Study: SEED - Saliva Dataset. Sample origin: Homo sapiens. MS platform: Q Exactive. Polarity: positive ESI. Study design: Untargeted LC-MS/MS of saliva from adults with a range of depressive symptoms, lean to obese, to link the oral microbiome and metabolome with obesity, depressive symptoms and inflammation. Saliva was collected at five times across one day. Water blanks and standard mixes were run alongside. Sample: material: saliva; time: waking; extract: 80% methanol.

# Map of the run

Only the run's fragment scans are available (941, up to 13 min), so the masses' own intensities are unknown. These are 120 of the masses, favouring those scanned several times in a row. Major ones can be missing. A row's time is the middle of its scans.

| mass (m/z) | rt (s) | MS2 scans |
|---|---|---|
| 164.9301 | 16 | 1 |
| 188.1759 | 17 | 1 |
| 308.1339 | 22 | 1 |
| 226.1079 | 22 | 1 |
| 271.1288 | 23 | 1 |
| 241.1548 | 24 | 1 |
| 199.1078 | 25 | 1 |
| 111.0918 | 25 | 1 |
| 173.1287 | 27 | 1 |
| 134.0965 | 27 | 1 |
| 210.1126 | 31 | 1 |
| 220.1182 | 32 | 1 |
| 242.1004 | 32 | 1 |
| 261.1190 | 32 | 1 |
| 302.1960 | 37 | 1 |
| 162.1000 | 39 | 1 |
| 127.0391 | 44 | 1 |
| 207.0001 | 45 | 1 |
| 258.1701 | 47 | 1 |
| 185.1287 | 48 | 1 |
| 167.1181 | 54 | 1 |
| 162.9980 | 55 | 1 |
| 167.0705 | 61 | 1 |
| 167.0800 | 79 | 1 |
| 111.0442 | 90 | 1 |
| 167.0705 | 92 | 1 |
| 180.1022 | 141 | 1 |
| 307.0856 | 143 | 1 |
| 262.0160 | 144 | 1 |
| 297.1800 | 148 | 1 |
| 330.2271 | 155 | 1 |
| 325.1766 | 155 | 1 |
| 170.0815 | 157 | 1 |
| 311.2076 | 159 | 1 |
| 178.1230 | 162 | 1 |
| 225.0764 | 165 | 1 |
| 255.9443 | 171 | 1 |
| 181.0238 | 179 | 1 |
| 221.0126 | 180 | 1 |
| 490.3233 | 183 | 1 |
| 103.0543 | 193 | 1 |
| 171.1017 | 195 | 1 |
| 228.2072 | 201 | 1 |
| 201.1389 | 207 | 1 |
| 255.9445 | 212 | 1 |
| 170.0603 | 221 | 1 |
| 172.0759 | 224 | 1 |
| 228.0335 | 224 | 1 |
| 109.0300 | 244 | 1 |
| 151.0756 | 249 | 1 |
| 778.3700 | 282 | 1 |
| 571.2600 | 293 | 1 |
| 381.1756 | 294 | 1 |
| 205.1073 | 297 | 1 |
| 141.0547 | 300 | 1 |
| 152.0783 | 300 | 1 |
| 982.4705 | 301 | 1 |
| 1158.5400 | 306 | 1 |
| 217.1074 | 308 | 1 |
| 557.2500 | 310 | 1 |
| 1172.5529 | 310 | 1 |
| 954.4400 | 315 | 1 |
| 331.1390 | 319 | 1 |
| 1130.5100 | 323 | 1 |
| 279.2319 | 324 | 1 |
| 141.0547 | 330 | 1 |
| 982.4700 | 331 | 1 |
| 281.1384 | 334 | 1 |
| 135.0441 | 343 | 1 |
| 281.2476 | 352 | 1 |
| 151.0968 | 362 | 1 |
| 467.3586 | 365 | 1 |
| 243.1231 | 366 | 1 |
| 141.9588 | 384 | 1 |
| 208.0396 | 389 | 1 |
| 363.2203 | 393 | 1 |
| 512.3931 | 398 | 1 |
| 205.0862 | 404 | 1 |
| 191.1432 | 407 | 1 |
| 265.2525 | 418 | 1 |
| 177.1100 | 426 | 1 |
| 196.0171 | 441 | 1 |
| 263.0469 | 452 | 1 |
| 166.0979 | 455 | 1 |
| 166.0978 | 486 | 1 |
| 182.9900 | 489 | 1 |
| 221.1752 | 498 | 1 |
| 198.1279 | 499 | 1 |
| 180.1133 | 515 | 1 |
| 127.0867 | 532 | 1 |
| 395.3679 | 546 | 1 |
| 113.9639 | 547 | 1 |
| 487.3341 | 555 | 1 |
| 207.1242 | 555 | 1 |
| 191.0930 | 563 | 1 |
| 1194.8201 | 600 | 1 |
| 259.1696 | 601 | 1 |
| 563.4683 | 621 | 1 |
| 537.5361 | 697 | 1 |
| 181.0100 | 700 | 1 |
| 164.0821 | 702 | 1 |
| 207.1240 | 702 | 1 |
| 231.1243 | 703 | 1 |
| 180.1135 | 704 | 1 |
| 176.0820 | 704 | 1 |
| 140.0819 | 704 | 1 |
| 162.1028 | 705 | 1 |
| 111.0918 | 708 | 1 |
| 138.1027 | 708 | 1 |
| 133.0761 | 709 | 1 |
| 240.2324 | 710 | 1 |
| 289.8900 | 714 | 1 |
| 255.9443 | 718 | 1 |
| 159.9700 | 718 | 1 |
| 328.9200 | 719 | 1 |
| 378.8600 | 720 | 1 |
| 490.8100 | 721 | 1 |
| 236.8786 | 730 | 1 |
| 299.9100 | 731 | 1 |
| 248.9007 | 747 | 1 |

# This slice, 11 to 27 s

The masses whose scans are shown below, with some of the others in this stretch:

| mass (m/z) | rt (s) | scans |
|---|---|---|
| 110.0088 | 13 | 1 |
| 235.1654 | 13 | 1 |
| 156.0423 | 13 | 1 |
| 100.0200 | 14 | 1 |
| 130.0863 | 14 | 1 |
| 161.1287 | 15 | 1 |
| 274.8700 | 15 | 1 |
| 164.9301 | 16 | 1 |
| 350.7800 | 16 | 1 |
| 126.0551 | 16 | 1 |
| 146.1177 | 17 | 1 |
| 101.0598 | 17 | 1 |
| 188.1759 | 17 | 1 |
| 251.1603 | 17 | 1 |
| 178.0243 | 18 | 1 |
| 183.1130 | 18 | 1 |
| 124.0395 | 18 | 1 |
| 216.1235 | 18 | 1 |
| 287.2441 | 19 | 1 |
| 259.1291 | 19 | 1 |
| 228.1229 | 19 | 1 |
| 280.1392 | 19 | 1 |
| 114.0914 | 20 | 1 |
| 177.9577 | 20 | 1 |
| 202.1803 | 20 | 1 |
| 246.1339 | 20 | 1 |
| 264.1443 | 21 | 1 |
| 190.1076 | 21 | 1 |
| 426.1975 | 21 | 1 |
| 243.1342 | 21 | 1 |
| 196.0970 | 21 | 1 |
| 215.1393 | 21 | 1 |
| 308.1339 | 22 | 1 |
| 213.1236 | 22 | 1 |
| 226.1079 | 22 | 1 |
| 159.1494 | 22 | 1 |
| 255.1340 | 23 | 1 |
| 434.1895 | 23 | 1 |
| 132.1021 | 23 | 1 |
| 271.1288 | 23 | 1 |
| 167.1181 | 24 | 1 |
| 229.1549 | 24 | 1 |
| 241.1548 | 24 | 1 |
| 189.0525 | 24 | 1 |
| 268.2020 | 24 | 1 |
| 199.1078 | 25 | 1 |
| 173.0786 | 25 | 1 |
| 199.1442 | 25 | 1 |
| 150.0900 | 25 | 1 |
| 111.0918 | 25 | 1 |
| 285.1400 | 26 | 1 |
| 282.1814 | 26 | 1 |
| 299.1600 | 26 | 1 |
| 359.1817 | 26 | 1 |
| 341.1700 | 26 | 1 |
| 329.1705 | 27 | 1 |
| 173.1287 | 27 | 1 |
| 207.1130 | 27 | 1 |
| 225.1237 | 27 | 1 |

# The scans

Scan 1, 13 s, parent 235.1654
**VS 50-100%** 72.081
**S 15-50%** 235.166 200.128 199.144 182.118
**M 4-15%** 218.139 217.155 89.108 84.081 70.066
Ion C10H23N2O4+, likely [M+H]+ of C10H22N2O4; structure open. Class: Organooxygen compounds.
Peaks:
  70.066 = C4H8N+
  72.081 = C4H10N+
  84.081 = C5H10N+
  89.108 = C4H13N2+
  182.118 = C10H16NO2+ loss of 2 H2O + NH3
  199.144 = C10H19N2O2+ loss of 2 H2O
  200.128 = C10H18NO3+ loss of H2O + NH3
  217.155 = C10H21N2O3+ loss of H2O
  218.139 = C10H20NO4+ loss of NH3
  235.166 = C10H23N2O4+ precursor
Structure candidates for C10H22N2O4 [M+H]+, most likely first:
  6% CC(O)C(O)C(O)C(=O)CNCCCCN (in silico)
  6% CC1OC(O)C(NCCCCN)C(O)C1O (in silico)
  3% CC1OC(NCCCCN)C(O)C(O)C1O (in silico)
  85% other

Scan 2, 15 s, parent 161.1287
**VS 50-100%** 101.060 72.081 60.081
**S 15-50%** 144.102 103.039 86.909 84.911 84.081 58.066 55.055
Ion formula C7H17N2O2+; adduct and structure open.
Peaks:
  55.055 = C4H7+
  58.066 = C3H8N+
  60.081 = C3H10N+
  72.081 = C4H10N+ loss of C3H7NO2
  84.081 = C5H10N+ loss of C2H7NO2
  101.060 = C5H9O2+ loss of C2H8N2
  144.102 = C7H14NO2+ loss of NH3

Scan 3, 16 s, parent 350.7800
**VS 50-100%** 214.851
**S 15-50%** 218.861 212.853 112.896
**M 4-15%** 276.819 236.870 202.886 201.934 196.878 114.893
Likely inorganic or metal-containing ion.

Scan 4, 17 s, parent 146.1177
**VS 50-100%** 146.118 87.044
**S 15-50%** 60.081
Ion formula C7H16NO2+; adduct and structure open.
Peaks:
  60.081 = C3H10N+ loss of C4H6O2
  87.044 = C4H7O2+ loss of C3H9N
  146.118 = C7H16NO2+ precursor

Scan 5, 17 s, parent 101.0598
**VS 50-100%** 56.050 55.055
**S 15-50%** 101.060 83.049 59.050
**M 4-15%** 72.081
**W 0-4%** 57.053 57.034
Ion C5H9O2+, likely [M+H]+ of C5H8O2; structure open.
Peaks:
  55.055 = C4H7+ loss of CH2O2
  59.050 = C3H7O+ loss of C2H2O
  83.049 = C5H7O+ loss of H2O
  101.060 = C5H9O2+ precursor
Structure candidates for C5H8O2 [M+H]+, most likely first:
  22% 5-valerolactone, O=C1CCCCO1
  5% Gamma-Valerolactone, CC1CCC(=O)O1
  73% other

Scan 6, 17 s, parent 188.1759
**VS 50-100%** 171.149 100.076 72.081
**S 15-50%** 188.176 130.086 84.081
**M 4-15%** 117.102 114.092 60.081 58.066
Putatively N1-Acetylspermidine (C9H21N3O, [M+H]+): CC(=O)NCCCNCCCCN. Compound class: Organic acids and derivatives > Carboximidic acids and derivatives.
Peaks:
  58.066 = C3H8N+
  60.081 = C3H10N+
  72.081 = C4H10N+ from *CCCCN
  84.081 = C5H10N+
  100.076 = C5H10NO+ from *CCCNC(C)=O
  114.092 = C6H12NO+ loss of C3H10N2
  117.102 = C5H13N2O+ from *NCCCNC(C)=O
  171.149 = C9H19N2O+ loss of NH3
  188.176 = C9H22N3O+ precursor

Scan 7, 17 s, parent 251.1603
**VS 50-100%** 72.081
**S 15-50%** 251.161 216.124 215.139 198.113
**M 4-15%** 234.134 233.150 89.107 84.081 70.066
Ion C10H23N2O5+, likely [M+H]+ of C10H22N2O5; structure open. Class: Organooxygen compounds.
Peaks:
  70.066 = C4H8N+
  72.081 = C4H10N+
  84.081 = C5H10N+
  89.107 = C4H13N2+
  198.113 = C10H16NO3+ loss of 2 H2O + NH3
  215.139 = C10H19N2O3+ loss of 2 H2O
  216.124 = C10H18NO4+ loss of H2O + NH3
  233.150 = C10H21N2O4+ loss of H2O
  234.134 = C10H20NO5+ loss of NH3
  251.161 = C10H23N2O5+ precursor
Structure candidates for C10H22N2O5 [M+H]+, most likely first:
  5% NCCCCNCC(=O)C(O)C(O)C(O)CO (in silico)
  4% NCCCCNC1C(O)OC(CO)C(O)C1O (in silico)
  4% NCCCCNCC1(O)OC(CO)C(O)C1O (in silico)
  3% NCCCCNC(C=O)C(O)C(O)C(O)CO (in silico)
  84% other

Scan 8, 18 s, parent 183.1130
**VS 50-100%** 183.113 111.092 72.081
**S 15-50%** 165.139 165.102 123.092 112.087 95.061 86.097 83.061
Ion formula C9H15N2O2+; adduct and structure open.
Peaks:
  72.081 = C4H10N+
  83.061 = C4H7N2+
  86.097 = C5H12N+ loss of C4H3NO2
  95.061 = C5H7N2+ loss of C4H8O2
  111.092 = C6H11N2+ loss of C3H4O2
  123.092 = C7H11N2+ loss of C2H4O2
  165.102 = C9H13N2O+ loss of H2O
  183.113 = C9H15N2O2+ precursor

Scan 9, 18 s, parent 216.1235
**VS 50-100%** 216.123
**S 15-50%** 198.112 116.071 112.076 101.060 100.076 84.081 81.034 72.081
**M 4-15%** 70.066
Ion formula C10H18NO4+; adduct and structure open.
Peaks:
  70.066 = C4H8N+
  72.081 = C4H10N+
  81.034 = C5H5O+
  84.081 = C5H10N+
  100.076 = C5H10NO+
  101.060 = C5H9O2+
  112.076 = C6H10NO+
  116.071 = C5H10NO2+
  198.112 = C10H16NO3+ loss of H2O
  216.123 = C10H18NO4+ precursor

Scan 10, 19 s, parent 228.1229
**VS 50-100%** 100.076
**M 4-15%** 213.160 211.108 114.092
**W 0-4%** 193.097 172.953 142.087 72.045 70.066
Ion formula C11H18NO4+; adduct and structure open.
Peaks:
  100.076 = C5H10NO+
  114.092 = C6H12NO+

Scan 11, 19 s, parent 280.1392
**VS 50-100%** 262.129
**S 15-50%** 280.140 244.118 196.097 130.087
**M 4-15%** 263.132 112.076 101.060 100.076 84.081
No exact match. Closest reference: a known compound, CC(CO)NC(C=O)C(O)C(O)C(O)CO ([M+H]+ 238.1285), shifted by +42.0106 (+C2H2O). So [M+H]+ of C11H21NO7. Treat the relationship as a lead only.
Peaks:
  84.081 = C5H10N+
  100.076 = C5H10NO+
  112.076 = C6H10NO+
  130.087 = C6H12NO2+
  196.097 = C10H14NO3+
  244.118 = C11H18NO5+ loss of 2 H2O
  262.129 = C11H20NO6+ loss of H2O
  280.140 = C11H22NO7+ precursor

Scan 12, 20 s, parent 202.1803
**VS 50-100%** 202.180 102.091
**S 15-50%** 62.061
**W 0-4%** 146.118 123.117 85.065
Putatively 4-Hydroxy-1-(2-hydroxyethyl)-2,2,6,6-tetramethylpiperidine (C11H23NO2, [M+H]+): CC1(C)CC(O)CC(C)(C)N1CCO.
Peaks:
  62.061 = C2H8NO+
  85.065 = C5H9O+
  102.091 = C5H12NO+
  123.117 = C9H15+
  146.118 = C7H16NO2+ loss of C4H8
  202.180 = C11H24NO2+ precursor

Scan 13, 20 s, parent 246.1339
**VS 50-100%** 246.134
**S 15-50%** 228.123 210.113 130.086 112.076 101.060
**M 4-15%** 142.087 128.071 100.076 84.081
Ion formula C11H20NO5+; adduct and structure open.
Peaks:
  84.081 = C5H10N+
  100.076 = C5H10NO+
  101.060 = C5H9O2+
  112.076 = C6H10NO+
  128.071 = C6H10NO2+
  130.086 = C6H12NO2+
  142.087 = C7H12NO2+
  210.113 = C11H16NO3+ loss of 2 H2O
  228.123 = C11H18NO4+ loss of H2O
  246.134 = C11H20NO5+ precursor

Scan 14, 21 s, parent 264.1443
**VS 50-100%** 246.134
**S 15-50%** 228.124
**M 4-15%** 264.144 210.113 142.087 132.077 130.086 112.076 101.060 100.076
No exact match. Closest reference: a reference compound, CC(CO)NC(C=O)C(O)C(O)C(O)CO ([M+H]+ 238.1285), shifted by +26.0157 (+C2H2). Ion C11H22NO6+, neutral C11H21NO6. Likely change: C2H2 more (two carbons and a double bond). The scaffold is a hypothesis.
Peaks:
  100.076 = C5H10NO+
  112.076 = C6H10NO+
  130.086 = C6H12NO2+
  142.087 = C7H12NO2+
  210.113 = C11H16NO3+ loss of 3 H2O
  228.124 = C11H18NO4+ loss of 2 H2O
  246.134 = C11H20NO5+ loss of H2O
  264.144 = C11H22NO6+ precursor

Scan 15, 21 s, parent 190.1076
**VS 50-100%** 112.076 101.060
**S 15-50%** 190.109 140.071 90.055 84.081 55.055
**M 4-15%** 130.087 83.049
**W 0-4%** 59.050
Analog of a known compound (CC(NCCCC(=O)O)C(=O)O); mass difference +14.0157, +CH2. So [M+H]+ of C8H15NO4. Most simply one more CH2 (methylated form or homolog), position undetermined. The link is tentative.
Peaks:
  83.049 = C5H7O+
  84.081 = C5H10N+
  90.055 = C3H8NO2+
  101.060 = C5H9O2+ loss of C3H7NO2
  112.076 = C6H10NO+ loss of C2H6O3
  130.087 = C6H12NO2+ loss of C2H4O2
  140.071 = C7H10NO2+
  190.109 = C8H16NO4+ precursor

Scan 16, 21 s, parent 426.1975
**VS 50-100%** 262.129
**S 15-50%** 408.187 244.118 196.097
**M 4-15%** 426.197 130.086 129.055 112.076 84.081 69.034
Ion formula C17H32NO11+; adduct and structure open. Class: Organooxygen compounds.
Peaks:
  69.034 = C4H5O+
  84.081 = C5H10N+
  112.076 = C6H10NO+
  129.055 = C6H9O3+
  130.086 = C6H12NO2+
  196.097 = C10H14NO3+
  244.118 = C11H18NO5+
  262.129 = C11H20NO6+
  408.187 = C17H30NO10+ loss of H2O
  426.197 = C17H32NO11+ precursor

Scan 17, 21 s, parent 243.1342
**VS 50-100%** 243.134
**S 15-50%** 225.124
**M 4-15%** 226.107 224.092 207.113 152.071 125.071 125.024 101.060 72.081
Ion formula C11H19N2O4+; adduct and structure open.
Peaks:
  72.081 = C4H10N+
  101.060 = C5H9O2+
  125.024 = C6H5O3+
  125.071 = C6H9N2O+
  152.071 = C8H10NO2+ loss of C3H9NO2
  207.113 = C11H15N2O2+ loss of 2 H2O
  225.124 = C11H17N2O3+ loss of H2O
  226.107 = C11H16NO4+ loss of NH3
  243.134 = C11H19N2O4+ precursor

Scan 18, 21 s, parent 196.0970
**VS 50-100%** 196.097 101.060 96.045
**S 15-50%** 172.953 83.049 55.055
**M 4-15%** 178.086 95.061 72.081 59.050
Ion formula C10H14NO3+; adduct and structure open.
Peaks:
  55.055 = C4H7+
  59.050 = C3H7O+
  72.081 = C4H10N+
  83.049 = C5H7O+
  96.045 = C5H6NO+
  101.060 = C5H9O2+ loss of C5H5NO
  178.086 = C10H12NO2+ loss of H2O
  196.097 = C10H14NO3+ precursor

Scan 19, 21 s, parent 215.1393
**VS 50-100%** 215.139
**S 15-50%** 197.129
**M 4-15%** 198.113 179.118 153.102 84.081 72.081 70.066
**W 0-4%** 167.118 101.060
Ion C10H19N2O3+, likely [M+H]+ of C10H18N2O3; structure open.
Peaks:
  70.066 = C4H8N+
  72.081 = C4H10N+
  84.081 = C5H10N+
  101.060 = C5H9O2+
  153.102 = C8H13N2O+ loss of C2H6O2
  167.118 = C9H15N2O+ loss of CH4O2
  179.118 = C10H15N2O+ loss of 2 H2O
  197.129 = C10H17N2O2+ loss of H2O
  198.113 = C10H16NO3+ loss of NH3
  215.139 = C10H19N2O3+ precursor
Structure candidates for C10H18N2O3 [M+H]+, most likely first:
  23% Dethiobiotin, CC1NC(=O)NC1CCCCCC(=O)O
  77% other

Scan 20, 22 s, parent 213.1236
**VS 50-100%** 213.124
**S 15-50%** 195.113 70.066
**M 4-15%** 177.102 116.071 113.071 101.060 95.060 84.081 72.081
Ion formula C10H17N2O3+; adduct and structure open. Class: Carboxylic acids and derivatives.
Peaks:
  70.066 = C4H8N+
  72.081 = C4H10N+
  84.081 = C5H10N+
  95.060 = C5H7N2+
  101.060 = C5H9O2+
  113.071 = C5H9N2O+
  116.071 = C5H10NO2+ loss of C5H7NO
  177.102 = C10H13N2O+ loss of 2 H2O
  195.113 = C10H15N2O2+ loss of H2O
  213.124 = C10H17N2O3+ precursor

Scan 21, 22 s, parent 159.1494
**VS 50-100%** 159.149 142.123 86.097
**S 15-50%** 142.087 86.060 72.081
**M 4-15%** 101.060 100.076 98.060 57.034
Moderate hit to C3:0 Cadaverine, CCC(=O)NCCCCCN; C8H18N2O as [M+H]+. The formula is firmer than the structure. Alternative with the same formula: putrescine-C4:0 (CCCC(=O)NCCCCN).
Peaks:
  57.034 = C3H5O+
  72.081 = C4H10N+ loss of C4H9NO
  86.060 = C4H8NO+ loss of C4H11N
  86.097 = C5H12N+ loss of C3H7NO
  100.076 = C5H10NO+ loss of C3H9N
  142.123 = C8H16NO+ loss of NH3
  159.149 = C8H19N2O+ precursor

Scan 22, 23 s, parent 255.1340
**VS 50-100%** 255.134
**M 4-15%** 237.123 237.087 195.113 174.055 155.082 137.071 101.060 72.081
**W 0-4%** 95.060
Ion formula C12H19N2O4+; adduct and structure open.
Peaks:
  72.081 = C4H10N+
  95.060 = C5H7N2+
  101.060 = C5H9O2+
  137.071 = C7H9N2O+
  155.082 = C7H11N2O2+
  174.055 = C10H8NO2+
  195.113 = C10H15N2O2+ loss of C2H4O2
  237.123 = C12H17N2O3+ loss of H2O
  255.134 = C12H19N2O4+ precursor

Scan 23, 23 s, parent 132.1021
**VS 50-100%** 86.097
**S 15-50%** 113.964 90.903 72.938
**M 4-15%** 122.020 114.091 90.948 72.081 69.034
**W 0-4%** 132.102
Ion C6H14NO2+, likely [M+H]+ of C6H13NO2; structure open. Class: Carboxylic acids and derivatives.
Peaks:
  69.034 = C4H5O+
  72.081 = C4H10N+ loss of C2H4O2
  86.097 = C5H12N+ loss of CH2O2
  114.091 = C6H12NO+ loss of H2O
  132.102 = C6H14NO2+ precursor
Structure candidates for C6H13NO2 [M+H]+, most likely first:
  14% Leucine, CC(C)CC(N)C(=O)O
  12% Isoleucine, CCC(C)C(N)C(=O)O
  5% Norleucine, CCCCC(N)C(=O)O
  69% other

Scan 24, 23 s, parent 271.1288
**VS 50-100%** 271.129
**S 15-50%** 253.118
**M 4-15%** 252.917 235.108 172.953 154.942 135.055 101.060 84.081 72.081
Tentative composition C12H19N2O5+.
Peaks:
  72.081 = C4H10N+
  84.081 = C5H10N+
  101.060 = C5H9O2+
  135.055 = C7H7N2O+
  235.108 = C12H15N2O3+ loss of 2 H2O
  253.118 = C12H17N2O4+ loss of H2O
  271.129 = C12H19N2O5+ precursor

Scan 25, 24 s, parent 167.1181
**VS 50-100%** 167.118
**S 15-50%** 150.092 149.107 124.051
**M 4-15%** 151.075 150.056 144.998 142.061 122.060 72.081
Tentative composition C9H15N2O+. Possibly formed in the source.

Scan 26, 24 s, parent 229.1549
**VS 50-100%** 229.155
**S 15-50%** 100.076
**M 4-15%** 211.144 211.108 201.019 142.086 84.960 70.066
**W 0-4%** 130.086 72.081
Ion formula C11H21N2O3+; adduct and structure open.
Peaks:
  70.066 = C4H8N+
  72.081 = C4H10N+
  100.076 = C5H10NO+
  130.086 = C6H12NO2+ loss of C5H9NO
  142.086 = C7H12NO2+ loss of C4H9NO
  211.144 = C11H19N2O2+ loss of H2O
  229.155 = C11H21N2O3+ precursor

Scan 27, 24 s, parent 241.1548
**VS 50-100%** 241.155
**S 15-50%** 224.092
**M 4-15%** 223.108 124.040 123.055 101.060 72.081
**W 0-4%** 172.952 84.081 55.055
Ion formula C12H21N2O3+; adduct and structure open. Another ion of the same compound would help confirm this.
Peaks:
  55.055 = C4H7+
  72.081 = C4H10N+
  84.081 = C5H10N+
  101.060 = C5H9O2+
  123.055 = C6H7N2O+
  124.040 = C6H6NO2+
  241.155 = C12H21N2O3+ precursor

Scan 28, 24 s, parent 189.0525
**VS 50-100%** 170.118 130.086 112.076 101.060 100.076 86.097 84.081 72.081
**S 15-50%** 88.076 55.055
Fragments with one fitting formula: 112.076 C6H10NO+, 101.060 C5H9O2+, 100.076 C5H10NO+, 84.081 C5H10N+, 72.081 C4H10N+, 55.055 C4H7+.

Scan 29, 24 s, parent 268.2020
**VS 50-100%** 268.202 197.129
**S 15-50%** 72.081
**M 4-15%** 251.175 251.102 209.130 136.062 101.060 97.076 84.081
Tentative composition C14H26N3O2+.
Peaks:
  72.081 = C4H10N+
  84.081 = C5H10N+
  97.076 = C5H9N2+
  101.060 = C5H9O2+
  197.129 = C10H17N2O2+ loss of C4H9N
  209.130 = C11H17N2O2+ loss of C3H9N
  268.202 = C14H26N3O2+ precursor

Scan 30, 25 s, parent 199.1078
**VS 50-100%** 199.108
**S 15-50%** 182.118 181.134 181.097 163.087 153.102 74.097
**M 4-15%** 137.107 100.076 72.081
Ion formula C9H15N2O3+; adduct and structure open.
Peaks:
  72.081 = C4H10N+
  74.097 = C4H12N+
  100.076 = C5H10NO+ loss of C4H5NO2
  137.107 = C8H13N2+ loss of CH2O3
  153.102 = C8H13N2O+ loss of CH2O2
  163.087 = C9H11N2O+ loss of 2 H2O
  181.097 = C9H13N2O2+ loss of H2O
  199.108 = C9H15N2O3+ precursor

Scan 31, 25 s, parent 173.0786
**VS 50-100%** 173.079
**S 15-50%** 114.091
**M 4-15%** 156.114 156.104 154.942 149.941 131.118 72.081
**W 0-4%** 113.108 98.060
Ion formula C6H14NaO4+; adduct and structure open. Another ion of the same compound would help confirm this.

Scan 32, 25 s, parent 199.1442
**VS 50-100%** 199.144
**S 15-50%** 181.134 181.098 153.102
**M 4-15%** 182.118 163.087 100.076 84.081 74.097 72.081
Ion formula C10H19N2O2+; adduct and structure open.
Peaks:
  72.081 = C4H10N+
  74.097 = C4H12N+
  84.081 = C5H10N+
  100.076 = C5H10NO+ loss of C5H9NO
  153.102 = C8H13N2O+ loss of C2H6O
  181.134 = C10H17N2O+ loss of H2O
  182.118 = C10H16NO2+ loss of NH3
  199.144 = C10H19N2O2+ precursor

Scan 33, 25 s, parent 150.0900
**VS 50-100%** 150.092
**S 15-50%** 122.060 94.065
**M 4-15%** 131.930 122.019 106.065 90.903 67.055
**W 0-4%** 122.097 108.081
Ion C9H12NO+, likely [M+H]+ of C9H11NO; structure open.
Peaks:
  67.055 = C5H7+ loss of C4H5NO
  94.065 = C6H8N+ loss of C3H4O
  106.065 = C7H8N+ loss of C2H4O
  108.081 = C7H10N+ loss of C2H2O
  122.060 = C7H8NO+ loss of C2H4
  122.097 = C8H12N+ loss of CO
  150.092 = C9H12NO+ precursor

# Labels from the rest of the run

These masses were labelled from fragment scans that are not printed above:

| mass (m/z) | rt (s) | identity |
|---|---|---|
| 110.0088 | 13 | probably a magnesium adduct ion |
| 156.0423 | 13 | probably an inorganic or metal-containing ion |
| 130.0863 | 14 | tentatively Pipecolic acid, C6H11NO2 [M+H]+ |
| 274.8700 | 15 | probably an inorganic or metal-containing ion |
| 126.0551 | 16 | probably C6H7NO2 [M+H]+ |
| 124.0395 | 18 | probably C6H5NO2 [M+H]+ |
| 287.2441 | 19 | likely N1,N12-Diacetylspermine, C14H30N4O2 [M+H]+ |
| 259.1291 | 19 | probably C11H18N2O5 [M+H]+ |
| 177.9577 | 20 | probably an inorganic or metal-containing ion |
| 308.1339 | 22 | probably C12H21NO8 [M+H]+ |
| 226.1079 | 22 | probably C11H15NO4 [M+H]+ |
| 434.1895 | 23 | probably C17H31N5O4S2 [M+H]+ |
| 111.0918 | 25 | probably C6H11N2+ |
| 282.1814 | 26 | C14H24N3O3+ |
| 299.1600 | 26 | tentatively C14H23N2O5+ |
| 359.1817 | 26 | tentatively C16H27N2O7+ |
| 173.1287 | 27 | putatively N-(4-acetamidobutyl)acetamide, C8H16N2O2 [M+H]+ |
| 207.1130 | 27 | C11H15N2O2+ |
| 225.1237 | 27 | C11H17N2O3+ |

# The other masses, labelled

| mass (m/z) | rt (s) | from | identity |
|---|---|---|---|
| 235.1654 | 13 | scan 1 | probably C10H22N2O4 [M+H]+ |
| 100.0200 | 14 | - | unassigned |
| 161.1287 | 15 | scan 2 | C7H17N2O2+ |
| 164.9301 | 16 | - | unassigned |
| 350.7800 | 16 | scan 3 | probably an inorganic or metal-containing ion |
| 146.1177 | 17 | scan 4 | C7H16NO2+ |
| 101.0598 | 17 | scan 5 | probably C5H8O2 [M+H]+ |
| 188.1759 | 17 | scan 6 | putatively N1-Acetylspermidine, C9H21N3O [M+H]+ |
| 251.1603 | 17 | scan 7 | probably C10H22N2O5 [M+H]+ |
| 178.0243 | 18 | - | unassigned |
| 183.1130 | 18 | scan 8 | C9H15N2O2+ |
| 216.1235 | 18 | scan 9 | C10H18NO4+ |
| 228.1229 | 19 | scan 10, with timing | probably [M+H-2H2O]+ of the molecule that gives 264.1443 (C11H21NO6) |
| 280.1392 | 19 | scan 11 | probably C11H21NO7 [M+H]+ |
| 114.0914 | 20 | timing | probably [M+H-H2O]+ of the molecule that gives 132.1021 (C6H13NO2) |
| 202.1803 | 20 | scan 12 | putatively 4-Hydroxy-1-(2-hydroxyethyl)-2,2,6,6-tetramethylpiperidine, C11H23NO2 [M+H]+, usually a lab contaminant |
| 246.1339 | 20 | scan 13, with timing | probably [M+H-H2O]+ of the molecule that gives 264.1443 (C11H21NO6) |
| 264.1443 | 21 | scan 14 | probably C11H21NO6 [M+H]+ |
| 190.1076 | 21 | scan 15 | probably C8H15NO4 [M+H]+ |
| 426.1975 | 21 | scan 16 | C17H32NO11+ |
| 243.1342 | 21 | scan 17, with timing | probably [M+NH4]+ of the molecule that gives 226.1079 (C11H15NO4) |
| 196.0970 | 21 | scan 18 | C10H14NO3+ |
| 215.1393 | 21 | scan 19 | probably C10H18N2O3 [M+H]+ |
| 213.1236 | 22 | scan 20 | C10H17N2O3+ |
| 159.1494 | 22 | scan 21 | tentatively C3:0 Cadaverine or an isomer, C8H18N2O [M+H]+ |
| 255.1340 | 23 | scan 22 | C12H19N2O4+ |
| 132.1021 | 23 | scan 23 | probably C6H13NO2 [M+H]+ |
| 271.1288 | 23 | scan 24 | tentatively C12H19N2O5+ |
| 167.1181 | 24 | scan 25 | tentatively C9H15N2O+ |
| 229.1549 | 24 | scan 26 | C11H21N2O3+ |
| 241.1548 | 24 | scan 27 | probably C12H21N2O3+ |
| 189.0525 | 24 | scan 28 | unassigned |
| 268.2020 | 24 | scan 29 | tentatively C14H26N3O2+ |
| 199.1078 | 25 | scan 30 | C9H15N2O3+ |
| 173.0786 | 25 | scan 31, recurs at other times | probably C6H14NaO4+ (perhaps background, or a peak's tail) |
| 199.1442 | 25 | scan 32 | C10H19N2O2+ |
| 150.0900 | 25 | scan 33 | probably C9H11NO [M+H]+ |
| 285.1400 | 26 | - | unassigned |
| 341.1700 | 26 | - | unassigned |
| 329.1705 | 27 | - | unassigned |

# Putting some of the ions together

- At 21 s, 3 masses probably come from one molecule, C11H21NO6: 264.1443 [M+H]+, 246.1339 [M+H-H2O]+ and 228.1229 [M+H-2H2O]+.
- At 22 s, 2 masses probably come from one molecule, C11H15NO4: 226.1079 [M+H]+ and 243.1342 [M+NH4]+.
- At 23 s, 2 masses probably come from one molecule, C6H13NO2: 132.1021 [M+H]+ and 114.0914 [M+H-H2O]+.